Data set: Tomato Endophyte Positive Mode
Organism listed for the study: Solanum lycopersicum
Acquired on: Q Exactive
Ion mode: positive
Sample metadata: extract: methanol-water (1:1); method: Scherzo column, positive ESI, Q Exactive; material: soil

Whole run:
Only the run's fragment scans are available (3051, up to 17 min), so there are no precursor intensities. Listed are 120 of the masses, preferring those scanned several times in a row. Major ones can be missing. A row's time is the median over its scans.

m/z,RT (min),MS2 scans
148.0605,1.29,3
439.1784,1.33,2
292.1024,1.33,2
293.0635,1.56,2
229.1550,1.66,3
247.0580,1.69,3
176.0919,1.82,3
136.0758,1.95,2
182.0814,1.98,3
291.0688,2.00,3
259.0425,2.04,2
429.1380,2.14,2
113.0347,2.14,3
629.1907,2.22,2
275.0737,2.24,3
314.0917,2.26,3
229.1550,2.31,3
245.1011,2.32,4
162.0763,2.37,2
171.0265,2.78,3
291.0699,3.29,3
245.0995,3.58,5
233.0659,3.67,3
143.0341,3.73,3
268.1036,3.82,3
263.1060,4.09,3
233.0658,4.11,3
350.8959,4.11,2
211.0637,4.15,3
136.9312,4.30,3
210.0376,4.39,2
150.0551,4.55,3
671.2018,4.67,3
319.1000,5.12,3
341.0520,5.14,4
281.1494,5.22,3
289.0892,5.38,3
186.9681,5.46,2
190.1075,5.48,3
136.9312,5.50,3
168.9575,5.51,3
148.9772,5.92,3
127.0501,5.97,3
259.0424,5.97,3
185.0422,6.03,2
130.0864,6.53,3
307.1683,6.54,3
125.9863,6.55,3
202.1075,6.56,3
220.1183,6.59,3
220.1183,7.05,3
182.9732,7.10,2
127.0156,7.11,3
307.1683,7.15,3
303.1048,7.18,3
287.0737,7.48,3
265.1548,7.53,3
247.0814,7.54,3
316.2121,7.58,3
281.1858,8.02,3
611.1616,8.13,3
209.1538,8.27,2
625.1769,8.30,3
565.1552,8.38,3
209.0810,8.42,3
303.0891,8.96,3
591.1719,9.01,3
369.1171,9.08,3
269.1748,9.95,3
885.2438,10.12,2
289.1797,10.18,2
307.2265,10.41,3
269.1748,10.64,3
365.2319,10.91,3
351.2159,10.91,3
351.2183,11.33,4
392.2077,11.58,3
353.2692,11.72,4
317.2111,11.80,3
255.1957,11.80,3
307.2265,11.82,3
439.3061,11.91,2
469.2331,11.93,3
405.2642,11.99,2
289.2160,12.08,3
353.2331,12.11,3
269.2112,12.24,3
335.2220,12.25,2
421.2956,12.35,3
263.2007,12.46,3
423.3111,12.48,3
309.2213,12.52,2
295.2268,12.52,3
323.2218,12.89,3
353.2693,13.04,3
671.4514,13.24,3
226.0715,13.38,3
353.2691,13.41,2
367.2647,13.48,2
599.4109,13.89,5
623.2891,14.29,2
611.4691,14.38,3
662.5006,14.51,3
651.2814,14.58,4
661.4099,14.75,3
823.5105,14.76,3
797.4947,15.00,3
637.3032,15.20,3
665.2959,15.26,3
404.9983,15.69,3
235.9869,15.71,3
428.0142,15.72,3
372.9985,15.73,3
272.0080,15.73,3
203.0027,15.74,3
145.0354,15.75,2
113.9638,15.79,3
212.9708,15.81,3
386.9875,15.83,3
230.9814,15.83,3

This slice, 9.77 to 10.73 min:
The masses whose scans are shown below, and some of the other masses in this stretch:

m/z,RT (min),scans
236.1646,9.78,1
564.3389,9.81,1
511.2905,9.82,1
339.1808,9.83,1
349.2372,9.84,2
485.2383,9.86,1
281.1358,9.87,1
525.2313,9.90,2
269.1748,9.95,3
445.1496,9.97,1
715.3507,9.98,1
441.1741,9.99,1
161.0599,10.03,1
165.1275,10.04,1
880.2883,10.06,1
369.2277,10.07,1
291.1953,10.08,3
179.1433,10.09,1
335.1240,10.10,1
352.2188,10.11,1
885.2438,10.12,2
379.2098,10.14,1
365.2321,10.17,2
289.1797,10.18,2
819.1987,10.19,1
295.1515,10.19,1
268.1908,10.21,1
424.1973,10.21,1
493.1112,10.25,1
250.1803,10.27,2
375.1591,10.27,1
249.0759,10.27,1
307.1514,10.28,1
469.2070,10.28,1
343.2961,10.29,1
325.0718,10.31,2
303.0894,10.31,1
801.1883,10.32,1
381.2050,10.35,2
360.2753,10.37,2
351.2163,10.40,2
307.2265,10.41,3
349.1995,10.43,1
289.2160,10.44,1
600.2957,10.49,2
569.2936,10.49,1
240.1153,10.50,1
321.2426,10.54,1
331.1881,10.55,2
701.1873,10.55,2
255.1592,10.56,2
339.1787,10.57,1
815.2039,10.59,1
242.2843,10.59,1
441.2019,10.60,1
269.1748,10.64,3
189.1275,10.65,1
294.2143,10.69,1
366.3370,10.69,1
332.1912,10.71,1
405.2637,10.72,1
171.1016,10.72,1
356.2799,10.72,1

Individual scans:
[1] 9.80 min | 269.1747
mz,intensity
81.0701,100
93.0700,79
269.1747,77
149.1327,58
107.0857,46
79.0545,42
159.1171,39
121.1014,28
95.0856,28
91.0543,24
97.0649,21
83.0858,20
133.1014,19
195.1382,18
Composition C15H25O4+; not identified further.
Peak formulas, by exact mass:
- 269.1747 C15H25O4+ precursor
- 195.1382 C12H19O2+ (loss of C3H6O2)
- 159.1171 C12H15+
- 149.1327 C11H17+
- 133.1014 C10H13+
- 121.1014 C9H13+
- 107.0857 C8H11+
- 97.0649 C6H9O+
- 95.0856 C7H11+
- 93.0700 C7H9+
- 91.0543 C7H7+
- 83.0858 C6H11+
- 81.0701 C6H9+
- 79.0545 C6H7+

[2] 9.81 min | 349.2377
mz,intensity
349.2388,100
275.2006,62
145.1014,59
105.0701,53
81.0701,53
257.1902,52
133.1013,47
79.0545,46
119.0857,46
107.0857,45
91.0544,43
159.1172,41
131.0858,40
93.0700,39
Composition C21H33O4+; not identified further.
Peak formulas, by exact mass:
- 349.2388 C21H33O4+ precursor
- 275.2006 C18H27O2+ (loss of C3H6O2)
- 257.1902 C18H25O+ (loss of C3H8O3)
- 159.1172 C12H15+
- 145.1014 C11H13+
- 133.1013 C10H13+
- 131.0858 C10H11+
- 119.0857 C9H11+
- 107.0857 C8H11+
- 105.0701 C8H9+
- 93.0700 C7H9+
- 91.0544 C7H7+
- 81.0701 C6H9+
- 79.0545 C6H7+

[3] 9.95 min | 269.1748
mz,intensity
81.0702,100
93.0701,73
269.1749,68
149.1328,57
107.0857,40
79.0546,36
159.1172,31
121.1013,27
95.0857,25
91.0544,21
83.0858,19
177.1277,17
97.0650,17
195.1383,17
Composition C15H25O4+; not identified further.
Peak formulas, by exact mass:
- 269.1749 C15H25O4+ precursor
- 195.1383 C12H19O2+ (loss of C3H6O2)
- 177.1277 C12H17O+ (loss of C3H8O3)
- 159.1172 C12H15+
- 149.1328 C11H17+
- 121.1013 C9H13+
- 107.0857 C8H11+
- 97.0650 C6H9O+
- 95.0857 C7H11+
- 93.0701 C7H9+
- 91.0544 C7H7+
- 83.0858 C6H11+
- 81.0702 C6H9+
- 79.0546 C6H7+

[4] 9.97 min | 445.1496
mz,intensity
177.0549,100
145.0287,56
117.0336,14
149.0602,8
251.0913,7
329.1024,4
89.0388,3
[M+H]+ of C23H24O9; best candidate, uncertain: Diferuloyl glycerol, COc1cc(C=CC(=O)OCC(O)COC(=O)C=Cc2ccc(O)c(OC)c2)ccc1O.
Candidates for C23H24O9 [M+H]+, with the chance of each:
- Diferuloyl glycerol, COc1cc(C=CC(=O)OCC(O)COC(=O)C=Cc2ccc(O)c(OC)c2)ccc1O, p=0.59
- 1,2-diferuloyl-glycerol, COc1cc(C=CC(=O)OCC(CO)OC(=O)C=Cc2ccc(O)c(OC)c2)ccc1O, p=0.26
- not listed, p=0.15
Peak formulas, by exact mass:
- 251.0913 C13H15O5+
- 177.0549 C10H9O3+
- 149.0602 C9H9O2+
- 145.0287 C9H5O2+
- 117.0336 C8H5O+

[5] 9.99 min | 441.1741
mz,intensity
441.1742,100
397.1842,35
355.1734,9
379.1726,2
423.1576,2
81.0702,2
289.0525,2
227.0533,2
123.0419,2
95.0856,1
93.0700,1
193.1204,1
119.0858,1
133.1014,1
Likely formula C19H30O10 ([M+Na]+, ion C19H30NaO10+).
Candidates for C19H30O10 [M+Na]+, with the chance of each:
- CC(C)C1=CC(OC2OC(COC(=O)CC(=O)O)C(O)C(O)C2O)C(C)(O)CC1, p=0.12
- C=CC(C)(O)CCC=C(C)COC1OC(COC(=O)CC(=O)O)C(O)C(O)C1O (in silico), p=0.08
- not listed, p=0.80
Peak formulas, by exact mass:
- 441.1742 C19H30NaO10+ precursor
- 397.1842 C18H30NaO8+ (loss of CO2)
- 379.1726 C18H28NaO7+ (loss of CH2O3)
- 355.1734 C16H28NaO7+ (loss of C3H2O3)
- 289.0525 C9H14NaO9+
- 227.0533 C8H12NaO6+
- 123.0419 C5H8NaO2+
- 95.0856 C7H11+
- 81.0702 C6H9+

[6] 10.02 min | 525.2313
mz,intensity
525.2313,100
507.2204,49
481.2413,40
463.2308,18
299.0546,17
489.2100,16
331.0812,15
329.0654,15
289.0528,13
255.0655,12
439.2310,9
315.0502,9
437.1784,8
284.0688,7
Likely formula C24H38O11 ([M+Na]+, ion C24H38NaO11+).
Peak formulas, by exact mass:
- 525.2313 C24H38NaO11+ precursor
- 507.2204 C24H36NaO10+ (loss of H2O)
- 481.2413 C23H38NaO9+ (loss of CO2)
- 463.2308 C23H36NaO8+ (loss of CH2O3)
- 439.2310 C21H36NaO8+ (loss of C3H2O3)
- 437.1784 C20H30NaO9+ (loss of C4H8O2)
- 289.0528 C9H14NaO9+
- 284.0688 C16H12O5+•
- 255.0655 C15H11O4+

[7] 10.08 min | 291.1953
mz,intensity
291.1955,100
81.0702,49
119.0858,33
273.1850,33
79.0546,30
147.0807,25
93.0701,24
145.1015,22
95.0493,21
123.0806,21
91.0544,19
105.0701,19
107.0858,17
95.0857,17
Composition C18H27O3+; not identified further.
Peak formulas, by exact mass:
- 291.1955 C18H27O3+ precursor
- 273.1850 C18H25O2+ (loss of H2O)
- 147.0807 C10H11O+
- 145.1015 C11H13+
- 123.0806 C8H11O+
- 119.0858 C9H11+
- 107.0858 C8H11+
- 105.0701 C8H9+
- 95.0857 C7H11+
- 95.0493 C6H7O+
- 93.0701 C7H9+
- 91.0544 C7H7+
- 81.0702 C6H9+
- 79.0546 C6H7+

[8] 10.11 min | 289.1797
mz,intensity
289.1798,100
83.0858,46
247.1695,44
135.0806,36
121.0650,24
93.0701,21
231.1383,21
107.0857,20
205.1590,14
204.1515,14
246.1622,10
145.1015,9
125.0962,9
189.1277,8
Composition C18H25O3+; not identified further.
Peak formulas, by exact mass:
- 289.1798 C18H25O3+ precursor
- 247.1695 C16H23O2+ (loss of C2H2O)
- 246.1622 C16H22O2+•
- 231.1383 C15H19O2+ (loss of C3H6O)
- 205.1590 C14H21O+ (loss of C4H4O2)
- 204.1515 C14H20O+•
- 189.1277 C13H17O+
- 145.1015 C11H13+
- 135.0806 C9H11O+
- 125.0962 C8H13O+
- 121.0650 C8H9O+
- 107.0857 C8H11+
- 93.0701 C7H9+
- 83.0858 C6H11+

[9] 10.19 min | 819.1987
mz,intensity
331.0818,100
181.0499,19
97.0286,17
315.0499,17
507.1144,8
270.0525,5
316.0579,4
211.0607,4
Likely formula C37H38O21 ([M+H]+, ion C37H39O21+).
Peak formulas, by exact mass:
- 507.1144 C23H23O13+
- 331.0818 C17H15O7+
- 315.0499 C16H11O7+
- 181.0499 C9H9O4+
- 97.0286 C5H5O2+

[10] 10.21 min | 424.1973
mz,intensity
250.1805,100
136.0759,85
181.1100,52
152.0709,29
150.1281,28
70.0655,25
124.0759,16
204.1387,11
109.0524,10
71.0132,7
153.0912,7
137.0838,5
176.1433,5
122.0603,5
Tentative composition C21H30NO8+.
Peak formulas, by exact mass:
- 250.1805 C15H24NO2+
- 204.1387 C13H18NO+
- 181.1100 C10H15NO2+•
- 176.1433 C12H18N+
- 153.0912 C9H13O2+
- 152.0709 C8H10NO2+
- 150.1281 C10H16N+
- 136.0759 C8H10NO+
- 124.0759 C7H10NO+
- 122.0603 C7H8NO+
- 71.0132 C3H3O2+
- 70.0655 C4H8N+

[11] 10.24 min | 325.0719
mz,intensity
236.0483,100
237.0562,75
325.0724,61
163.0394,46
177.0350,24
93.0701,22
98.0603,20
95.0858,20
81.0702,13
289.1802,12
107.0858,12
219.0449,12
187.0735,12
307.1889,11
By mass alone: 107.0858 C8H11+, 98.0603 C5H8NO+, 95.0858 C7H11+, 93.0701 C7H9+, 81.0702 C6H9+. Formula: undetermined. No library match.

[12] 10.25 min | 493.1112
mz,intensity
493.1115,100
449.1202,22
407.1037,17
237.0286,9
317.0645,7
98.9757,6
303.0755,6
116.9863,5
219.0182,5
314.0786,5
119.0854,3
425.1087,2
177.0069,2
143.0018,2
Composition C21H26KO11+; not identified further. This ion alone may not settle the call.

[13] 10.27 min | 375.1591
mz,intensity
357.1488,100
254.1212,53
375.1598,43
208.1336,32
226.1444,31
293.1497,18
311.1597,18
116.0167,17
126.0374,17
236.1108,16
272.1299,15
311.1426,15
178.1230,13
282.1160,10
Tentative composition C16H27N2O6S+.
Peak formulas, by exact mass:
- 375.1598 C16H27N2O6S+ precursor
- 357.1488 C16H25N2O5S+ (loss of H2O)
- 311.1597 C15H23N2O5+ (loss of CH4OS)
- 311.1426 C15H23N2O3S+ (loss of CH2O2 + H2O)
- 293.1497 C15H21N2O4+
- 282.1160 C14H20NO3S+ (loss of C2H7NO3)
- 254.1212 C13H20NO2S+
- 236.1108 C13H18NOS+
- 226.1444 C12H20NO3+
- 208.1336 C12H18NO2+
- 178.1230 C11H16NO+
- 126.0374 C6H8NS+
- 116.0167 C4H6NOS+

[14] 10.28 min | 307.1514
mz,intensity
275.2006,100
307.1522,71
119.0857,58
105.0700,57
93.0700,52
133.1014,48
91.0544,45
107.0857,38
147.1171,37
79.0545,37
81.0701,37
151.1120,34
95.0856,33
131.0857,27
Tentative composition C15H24NaO5+. This scan alone may not settle the call.
Peak formulas, by exact mass:
- 307.1522 C15H24NaO5+ precursor
- 151.1120 C10H15O+
- 147.1171 C11H15+
- 133.1014 C10H13+
- 131.0857 C10H11+
- 119.0857 C9H11+
- 107.0857 C8H11+
- 105.0700 C8H9+
- 95.0856 C7H11+
- 93.0700 C7H9+
- 91.0544 C7H7+
- 81.0701 C6H9+
- 79.0545 C6H7+

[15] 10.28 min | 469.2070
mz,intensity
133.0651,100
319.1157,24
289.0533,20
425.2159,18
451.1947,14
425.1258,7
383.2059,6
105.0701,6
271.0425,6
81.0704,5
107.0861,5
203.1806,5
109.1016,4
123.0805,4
By mass alone: 105.0701 C8H9+, 81.0704 C6H9+. Formula: undetermined. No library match.

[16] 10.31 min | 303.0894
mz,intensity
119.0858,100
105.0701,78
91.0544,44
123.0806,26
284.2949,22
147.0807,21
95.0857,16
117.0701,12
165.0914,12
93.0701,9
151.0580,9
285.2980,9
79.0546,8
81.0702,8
Tentative composition C16H15O6+.
Peak formulas, by exact mass:
- 147.0807 C10H11O+
- 123.0806 C8H11O+
- 119.0858 C9H11+
- 117.0701 C9H9+
- 105.0701 C8H9+
- 93.0701 C7H9+
- 91.0544 C7H7+
- 81.0702 C6H9+
- 79.0546 C6H7+

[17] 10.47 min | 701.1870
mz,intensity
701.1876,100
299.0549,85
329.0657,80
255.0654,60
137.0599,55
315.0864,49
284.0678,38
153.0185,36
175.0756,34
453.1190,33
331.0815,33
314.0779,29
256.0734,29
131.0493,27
Likely formula C37H32O14 ([M+H]+, ion C37H33O14+). This scan alone may not settle the call.
Peak formulas, by exact mass:
- 701.1876 C37H33O14+ precursor
- 453.1190 C24H21O9+
- 331.0815 C17H15O7+
- 329.0657 C17H13O7+
- 315.0864 C17H15O6+
- 314.0779 C17H14O6+•
- 299.0549 C16H11O6+
- 284.0678 C16H12O5+•
- 256.0734 C15H12O4+•
- 255.0654 C15H11O4+
- 175.0756 C11H11O2+
- 153.0185 C7H5O4+
- 137.0599 C8H9O2+
- 131.0493 C9H7O+

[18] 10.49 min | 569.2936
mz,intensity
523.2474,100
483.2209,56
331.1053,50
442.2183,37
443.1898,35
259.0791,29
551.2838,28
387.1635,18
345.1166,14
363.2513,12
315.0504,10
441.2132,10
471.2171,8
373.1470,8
Tentative composition C27H46NaO11+. This ion alone may not settle the call.
Peak formulas, by exact mass:
- 551.2838 C27H44NaO10+ (loss of H2O)
- 483.2209 C22H36NaO10+ (loss of C5H10O)
- 443.1898 C19H32NaO10+
- 441.2132 C22H33O9+
- 387.1635 C16H28NaO9+
- 373.1470 C15H26NaO9+
- 363.2513 C20H36NaO4+
- 345.1166 C13H22NaO9+
- 259.0791 C9H16NaO7+

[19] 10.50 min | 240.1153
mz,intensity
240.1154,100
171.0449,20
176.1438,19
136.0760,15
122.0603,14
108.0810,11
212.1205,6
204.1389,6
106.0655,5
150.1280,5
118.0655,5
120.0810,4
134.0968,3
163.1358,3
Tentative composition C13H19ClNO+.
Peak formulas, by exact mass:
- 240.1154 C13H19ClNO+ precursor
- 212.1205 C12H19ClN+ (loss of CO)
- 204.1389 C13H18NO+ (loss of HCl)
- 176.1438 C12H18N+ (loss of CHClO)
- 171.0449 C8H10ClNO+•
- 163.1358 C11H17N+•
- 150.1280 C10H16N+ (loss of C3H3ClO)
- 136.0760 C8H10NO+
- 134.0968 C9H12N+
- 122.0603 C7H8NO+
- 120.0810 C8H10N+
- 118.0655 C8H8N+
- 108.0810 C7H10N+
- 106.0655 C7H8N+

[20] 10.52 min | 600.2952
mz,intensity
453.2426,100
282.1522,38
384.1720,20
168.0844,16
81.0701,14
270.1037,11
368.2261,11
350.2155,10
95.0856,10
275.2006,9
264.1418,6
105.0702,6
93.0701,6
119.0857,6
By mass alone: 119.0857 C9H11+, 105.0702 C8H9+, 95.0856 C7H11+, 93.0701 C7H9+, 81.0701 C6H9+. Formula candidates: C28H46N3O9S+, score 0.25. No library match.

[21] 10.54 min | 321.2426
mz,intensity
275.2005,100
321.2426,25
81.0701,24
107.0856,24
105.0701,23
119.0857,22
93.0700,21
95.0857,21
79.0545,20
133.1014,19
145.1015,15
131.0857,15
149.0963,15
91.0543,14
A weak lead: FA 18:4;O ethyl ester, C20H32O3, [M+H]+.
Peak formulas, by exact mass:
- 321.2426 C20H33O3+ precursor
- 275.2005 C18H27O2+ (loss of C2H6O)
- 149.0963 C10H13O+
- 145.1015 C11H13+
- 133.1014 C10H13+
- 131.0857 C10H11+
- 119.0857 C9H11+
- 107.0856 C8H11+
- 105.0701 C8H9+
- 95.0857 C7H11+
- 93.0700 C7H9+
- 91.0543 C7H7+
- 81.0701 C6H9+
- 79.0545 C6H7+

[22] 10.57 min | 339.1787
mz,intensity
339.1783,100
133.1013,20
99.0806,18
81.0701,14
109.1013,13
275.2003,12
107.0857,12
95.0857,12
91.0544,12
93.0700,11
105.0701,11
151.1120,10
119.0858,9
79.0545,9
By mass alone: 151.1120 C10H15O+, 133.1013 C10H13+, 119.0858 C9H11+, 109.1013 C8H13+, 107.0857 C8H11+, 105.0701 C8H9+, 99.0806 C6H11O+, 95.0857 C7H11+, 93.0700 C7H9+, 91.0544 C7H7+, 81.0701 C6H9+, 79.0545 C6H7+. Formula: undetermined. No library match.

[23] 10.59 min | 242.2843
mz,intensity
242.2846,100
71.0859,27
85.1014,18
Composition C16H36N+; not identified further.
Peak formulas, by exact mass:
- 242.2846 C16H36N+ precursor
- 85.1014 C6H13+
- 71.0859 C5H11+

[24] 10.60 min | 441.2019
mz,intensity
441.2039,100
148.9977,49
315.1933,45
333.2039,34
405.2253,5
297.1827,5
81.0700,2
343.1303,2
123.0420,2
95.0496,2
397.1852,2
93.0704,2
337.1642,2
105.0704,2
Formula candidates: C20H35NaO7P+, score 0.25. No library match.

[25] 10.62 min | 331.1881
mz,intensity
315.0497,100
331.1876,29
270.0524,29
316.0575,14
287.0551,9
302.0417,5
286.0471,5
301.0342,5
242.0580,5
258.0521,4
Composition C18H28NaO4+; not identified further. This scan alone may not settle the call.

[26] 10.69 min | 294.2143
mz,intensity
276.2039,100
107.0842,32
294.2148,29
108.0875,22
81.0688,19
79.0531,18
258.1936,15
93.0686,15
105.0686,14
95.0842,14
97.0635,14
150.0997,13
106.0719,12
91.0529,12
Composition C18H29O3+; not identified further. The selected precursor is its M+1 isotope peak.

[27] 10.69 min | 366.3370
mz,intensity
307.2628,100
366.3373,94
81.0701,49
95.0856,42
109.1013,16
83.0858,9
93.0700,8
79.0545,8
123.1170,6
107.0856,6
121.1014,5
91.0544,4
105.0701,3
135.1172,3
A weak lead: FA 18:2 ester of choline, C23H44NO2, [M]+.
Peak formulas, by exact mass:
- 366.3373 C23H44NO2+ precursor
- 307.2628 C20H35O2+ (loss of C3H9N)
- 123.1170 C9H15+
- 121.1014 C9H13+
- 109.1013 C8H13+
- 107.0856 C8H11+
- 95.0856 C7H11+
- 93.0700 C7H9+
- 83.0858 C6H11+
- 81.0701 C6H9+
- 79.0545 C6H7+

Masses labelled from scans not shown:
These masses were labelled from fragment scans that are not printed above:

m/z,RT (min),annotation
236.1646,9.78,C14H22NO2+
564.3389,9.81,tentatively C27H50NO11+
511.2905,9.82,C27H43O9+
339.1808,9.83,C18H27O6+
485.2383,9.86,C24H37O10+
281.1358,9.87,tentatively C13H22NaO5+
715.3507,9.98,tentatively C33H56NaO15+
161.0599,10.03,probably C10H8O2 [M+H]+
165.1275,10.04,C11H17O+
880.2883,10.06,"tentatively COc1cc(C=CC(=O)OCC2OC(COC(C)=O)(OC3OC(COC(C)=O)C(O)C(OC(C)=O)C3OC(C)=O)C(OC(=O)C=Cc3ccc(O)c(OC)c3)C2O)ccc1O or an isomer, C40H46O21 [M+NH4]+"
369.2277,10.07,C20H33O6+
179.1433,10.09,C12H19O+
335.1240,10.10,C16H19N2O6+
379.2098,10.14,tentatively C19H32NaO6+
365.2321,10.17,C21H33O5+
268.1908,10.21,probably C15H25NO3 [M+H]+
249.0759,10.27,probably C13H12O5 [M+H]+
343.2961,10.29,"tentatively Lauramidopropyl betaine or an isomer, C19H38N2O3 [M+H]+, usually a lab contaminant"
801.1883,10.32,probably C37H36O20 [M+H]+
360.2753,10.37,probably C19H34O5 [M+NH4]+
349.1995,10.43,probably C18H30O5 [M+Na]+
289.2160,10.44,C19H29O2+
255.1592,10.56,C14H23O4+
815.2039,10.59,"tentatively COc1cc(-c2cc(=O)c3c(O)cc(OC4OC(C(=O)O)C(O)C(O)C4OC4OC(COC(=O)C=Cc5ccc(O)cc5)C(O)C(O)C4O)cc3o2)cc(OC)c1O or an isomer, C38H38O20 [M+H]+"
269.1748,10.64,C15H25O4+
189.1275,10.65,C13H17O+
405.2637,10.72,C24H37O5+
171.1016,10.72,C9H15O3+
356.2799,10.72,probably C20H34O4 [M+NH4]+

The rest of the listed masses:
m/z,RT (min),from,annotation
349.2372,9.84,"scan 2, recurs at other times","C21H33O4+ (perhaps background, or a peak's tail)"
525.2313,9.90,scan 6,probably C24H38O11 [M+Na]+
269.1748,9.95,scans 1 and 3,C15H25O4+
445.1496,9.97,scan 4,"tentatively Diferuloyl glycerol, C23H24O9 [M+H]+"
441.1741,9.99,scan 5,probably C19H30O10 [M+Na]+
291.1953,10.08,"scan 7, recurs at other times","C18H27O3+ (perhaps background, or a peak's tail)"
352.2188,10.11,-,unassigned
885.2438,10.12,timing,probably [M+Na]+ of the molecule that gives 880.2883 (C40H46O21)
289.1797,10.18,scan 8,C18H25O3+
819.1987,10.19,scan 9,probably C37H38O21 [M+H]+
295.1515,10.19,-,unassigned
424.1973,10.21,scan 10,tentatively C21H30NO8+
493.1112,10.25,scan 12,probably C21H26KO11+
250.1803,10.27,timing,probably [M+H-H2O]+ of the molecule that gives 268.1908 (C15H25NO3)
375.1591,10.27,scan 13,tentatively C16H27N2O6S+
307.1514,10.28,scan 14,tentatively C15H24NaO5+
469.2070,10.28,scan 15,unassigned
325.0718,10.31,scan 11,unassigned
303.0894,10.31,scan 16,tentatively C16H15O6+
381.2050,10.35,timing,probably [M+K]+ of the molecule that gives 360.2753 (C19H34O5)
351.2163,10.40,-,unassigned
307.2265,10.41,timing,probably [M+H-2H2O]+ of the molecule that gives 360.2753 (C19H34O5)
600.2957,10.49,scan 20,unassigned
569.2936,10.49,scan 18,tentatively C27H46NaO11+
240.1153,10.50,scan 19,tentatively C13H19ClNO+
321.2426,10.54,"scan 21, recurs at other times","tentatively FA 18:4;O ethyl ester, C20H32O3 [M+H]+ (perhaps background, or a peak's tail)"
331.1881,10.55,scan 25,probably C18H28NaO4+
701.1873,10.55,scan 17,probably C37H32O14 [M+H]+
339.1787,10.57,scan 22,unassigned
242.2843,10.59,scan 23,C16H36N+
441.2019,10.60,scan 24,unassigned
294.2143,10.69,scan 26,perhaps an isotope peak of C18H29O3+
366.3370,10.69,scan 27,"tentatively FA 18:2 ester of choline, C23H44NO2 [M]+"
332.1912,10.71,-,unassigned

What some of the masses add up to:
- At 10.06 min, 2 masses probably come from one molecule, tentatively COc1cc(C=CC(=O)OCC2OC(COC(C)=O)(OC3OC(COC(C)=O)C(O)C(OC(C)=O)C3OC(C)=O)C(OC(=O)C=Cc3ccc(O)c(OC)c3)C2O)ccc1O or an isomer (C40H46O21): 880.2883 [M+NH4]+ and 885.2438 [M+Na]+.
- At 10.21 min, 2 masses probably come from one molecule, C15H25NO3: 268.1908 [M+H]+ and 250.1803 [M+H-H2O]+.
- At 10.37 min, 3 masses probably come from one molecule, C19H34O5: 360.2753 [M+NH4]+, 381.2050 [M+K]+ and 307.2265 [M+H-2H2O]+.